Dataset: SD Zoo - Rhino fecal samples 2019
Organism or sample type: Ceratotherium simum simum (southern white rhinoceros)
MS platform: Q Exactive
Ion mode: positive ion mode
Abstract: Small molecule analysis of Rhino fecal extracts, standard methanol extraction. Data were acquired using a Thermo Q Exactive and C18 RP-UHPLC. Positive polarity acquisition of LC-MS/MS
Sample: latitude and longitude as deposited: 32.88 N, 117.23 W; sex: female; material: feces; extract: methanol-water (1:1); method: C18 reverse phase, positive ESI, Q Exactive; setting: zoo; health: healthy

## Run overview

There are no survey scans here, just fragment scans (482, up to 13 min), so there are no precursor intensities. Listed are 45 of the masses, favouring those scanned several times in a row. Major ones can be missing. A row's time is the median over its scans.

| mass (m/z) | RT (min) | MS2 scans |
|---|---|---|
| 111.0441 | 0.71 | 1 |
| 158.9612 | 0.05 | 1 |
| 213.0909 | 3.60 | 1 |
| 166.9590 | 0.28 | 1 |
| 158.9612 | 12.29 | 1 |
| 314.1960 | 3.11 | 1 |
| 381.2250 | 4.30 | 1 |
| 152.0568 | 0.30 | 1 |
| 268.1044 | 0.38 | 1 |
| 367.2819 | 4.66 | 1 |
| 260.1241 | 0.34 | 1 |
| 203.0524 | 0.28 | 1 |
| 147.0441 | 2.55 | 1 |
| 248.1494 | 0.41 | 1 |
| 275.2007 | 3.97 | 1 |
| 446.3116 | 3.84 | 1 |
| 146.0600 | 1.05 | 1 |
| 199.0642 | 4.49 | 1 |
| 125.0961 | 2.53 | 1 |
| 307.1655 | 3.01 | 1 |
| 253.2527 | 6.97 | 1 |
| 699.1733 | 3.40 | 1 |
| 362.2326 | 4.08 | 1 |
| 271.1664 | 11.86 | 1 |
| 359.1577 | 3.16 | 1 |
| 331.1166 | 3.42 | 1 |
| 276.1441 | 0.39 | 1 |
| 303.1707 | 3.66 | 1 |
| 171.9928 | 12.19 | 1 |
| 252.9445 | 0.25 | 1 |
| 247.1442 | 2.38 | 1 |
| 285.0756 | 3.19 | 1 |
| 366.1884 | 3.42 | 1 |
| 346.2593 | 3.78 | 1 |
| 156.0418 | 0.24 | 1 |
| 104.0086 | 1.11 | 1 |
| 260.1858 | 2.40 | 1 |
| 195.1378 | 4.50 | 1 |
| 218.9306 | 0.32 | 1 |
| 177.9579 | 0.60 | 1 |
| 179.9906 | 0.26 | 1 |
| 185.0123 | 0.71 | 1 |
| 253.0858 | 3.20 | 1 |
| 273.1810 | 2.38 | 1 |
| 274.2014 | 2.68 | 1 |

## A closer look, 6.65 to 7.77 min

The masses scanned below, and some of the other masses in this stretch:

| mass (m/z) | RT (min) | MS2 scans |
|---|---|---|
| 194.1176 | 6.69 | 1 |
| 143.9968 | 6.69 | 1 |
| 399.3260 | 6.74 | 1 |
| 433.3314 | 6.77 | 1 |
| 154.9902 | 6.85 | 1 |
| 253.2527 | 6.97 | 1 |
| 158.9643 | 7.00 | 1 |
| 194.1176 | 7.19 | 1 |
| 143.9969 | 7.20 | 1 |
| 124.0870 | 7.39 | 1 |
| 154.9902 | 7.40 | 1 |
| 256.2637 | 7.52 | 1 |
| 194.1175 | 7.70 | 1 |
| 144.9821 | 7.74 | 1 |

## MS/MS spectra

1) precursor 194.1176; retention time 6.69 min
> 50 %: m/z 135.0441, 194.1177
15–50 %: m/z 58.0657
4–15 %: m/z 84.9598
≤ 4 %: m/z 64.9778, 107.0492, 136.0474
Tentatively (4-carboxyphenyl)methyl-trimethylazanium, C[N+](C)(C)Cc1ccc(C(=O)O)cc1 (C11H16NO2, [M]+). (p = 0.57).
Possible structures for C11H16NO2 [M]+ (probability):
- (4-carboxyphenyl)methyl-trimethylazanium, C[N+](C)(C)Cc1ccc(C(=O)O)cc1 57%
- (3-carboxyphenyl)methyl-trimethylazanium, C[N+](C)(C)Cc1cccc(C(=O)O)c1 6%
- none of these 37%
Fragment ions:
- 58.0657: C3H8N+
- 107.0492: C7H7O+ (loss of C4H9NO)
- 135.0441: C8H7O2+ (loss of C3H9N)
- 194.1177: precursor

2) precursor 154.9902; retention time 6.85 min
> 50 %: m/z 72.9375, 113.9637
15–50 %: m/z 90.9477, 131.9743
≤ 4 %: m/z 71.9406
Reads as inorganic or metal-containing ion. (p = 0.80)

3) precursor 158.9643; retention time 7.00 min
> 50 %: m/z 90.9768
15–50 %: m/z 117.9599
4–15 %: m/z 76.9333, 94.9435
Reads as salt cluster ion. (p = 0.80)

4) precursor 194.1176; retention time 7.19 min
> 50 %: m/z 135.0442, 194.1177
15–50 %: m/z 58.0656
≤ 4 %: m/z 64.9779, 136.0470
Tentatively (4-carboxyphenyl)methyl-trimethylazanium, C[N+](C)(C)Cc1ccc(C(=O)O)cc1 (C11H16NO2, [M]+). (p = 0.58).
Possible structures for C11H16NO2 [M]+ (probability):
- (4-carboxyphenyl)methyl-trimethylazanium, C[N+](C)(C)Cc1ccc(C(=O)O)cc1 58%
- (3-carboxyphenyl)methyl-trimethylazanium, C[N+](C)(C)Cc1cccc(C(=O)O)c1 6%
- none of these 36%
Fragment ions:
- 58.0656: C3H8N+
- 135.0442: C8H7O2+ (loss of C3H9N)
- 194.1177: precursor

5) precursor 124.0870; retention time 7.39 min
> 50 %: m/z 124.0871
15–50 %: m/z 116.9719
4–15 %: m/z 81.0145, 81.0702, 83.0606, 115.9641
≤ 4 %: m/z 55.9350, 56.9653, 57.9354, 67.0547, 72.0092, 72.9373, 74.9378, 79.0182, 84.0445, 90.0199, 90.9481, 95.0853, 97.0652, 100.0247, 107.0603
Ion C6H10N3+, likely [M+H]+ of C6H9N3; structure open.

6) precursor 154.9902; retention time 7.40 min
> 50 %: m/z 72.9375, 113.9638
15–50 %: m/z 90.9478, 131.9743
Reads as inorganic or metal-containing ion. (p = 0.80)

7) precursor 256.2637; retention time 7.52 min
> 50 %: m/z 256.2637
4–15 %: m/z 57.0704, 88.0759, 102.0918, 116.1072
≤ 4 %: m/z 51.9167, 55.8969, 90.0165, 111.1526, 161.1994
[M+H]+ of C16H33NO; a weak lead is Palmitamide, CCCCCCCCCCCCCCCC(N)=O or something close to it. (p = 0.52).
Fragment ions:
- 57.0704: C4H9+
- 88.0759: C4H10NO+
- 102.0918: C5H12NO+
- 116.1072: C6H14NO+
- 256.2637: precursor

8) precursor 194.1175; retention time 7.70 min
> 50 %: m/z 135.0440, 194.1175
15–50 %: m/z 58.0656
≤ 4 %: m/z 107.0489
Tentatively (4-carboxyphenyl)methyl-trimethylazanium, C[N+](C)(C)Cc1ccc(C(=O)O)cc1 (C11H16NO2, [M]+). (p = 0.58).
Possible structures for C11H16NO2 [M]+ (probability):
- (4-carboxyphenyl)methyl-trimethylazanium, C[N+](C)(C)Cc1ccc(C(=O)O)cc1 58%
- (3-carboxyphenyl)methyl-trimethylazanium, C[N+](C)(C)Cc1cccc(C(=O)O)c1 6%
- none of these 36%
Fragment ions:
- 58.0656: C3H8N+
- 107.0489: C7H7O+ (loss of C4H9NO)
- 135.0440: C8H7O2+ (loss of C3H9N)
- 194.1175: precursor

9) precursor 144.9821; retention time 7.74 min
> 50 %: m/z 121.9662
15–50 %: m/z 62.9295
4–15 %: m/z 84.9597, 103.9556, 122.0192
Reads as inorganic or metal-containing ion. (p = 0.80)

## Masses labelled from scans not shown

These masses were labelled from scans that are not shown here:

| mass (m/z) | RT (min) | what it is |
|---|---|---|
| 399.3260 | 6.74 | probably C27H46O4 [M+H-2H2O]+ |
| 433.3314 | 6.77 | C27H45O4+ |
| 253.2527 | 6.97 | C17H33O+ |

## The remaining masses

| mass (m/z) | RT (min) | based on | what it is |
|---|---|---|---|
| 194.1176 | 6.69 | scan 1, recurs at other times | tentatively (4-carboxyphenyl)methyl-trimethylazanium, C11H16NO2 [M]+, usually a lab contaminant (perhaps background, or a peak's tail) |
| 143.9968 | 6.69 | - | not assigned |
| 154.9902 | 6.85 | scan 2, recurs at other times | probably an inorganic or metal-containing ion (perhaps background, or a peak's tail) |
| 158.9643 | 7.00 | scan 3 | probably a salt cluster ion |
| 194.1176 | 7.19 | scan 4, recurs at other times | tentatively (4-carboxyphenyl)methyl-trimethylazanium, C11H16NO2 [M]+, usually a lab contaminant (perhaps background, or a peak's tail) |
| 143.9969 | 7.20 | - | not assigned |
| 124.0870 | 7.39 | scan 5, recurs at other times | probably C6H9N3 [M+H]+ (perhaps background, or a peak's tail) |
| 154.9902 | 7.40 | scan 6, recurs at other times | probably an inorganic or metal-containing ion (perhaps background, or a peak's tail) |
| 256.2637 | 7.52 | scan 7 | tentatively Palmitamide or an isomer, C16H33NO [M+H]+, usually a lab contaminant |
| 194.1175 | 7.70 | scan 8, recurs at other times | tentatively (4-carboxyphenyl)methyl-trimethylazanium, C11H16NO2 [M]+, usually a lab contaminant (perhaps background, or a peak's tail) |
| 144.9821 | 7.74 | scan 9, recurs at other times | probably an inorganic or metal-containing ion (perhaps background, or a peak's tail) |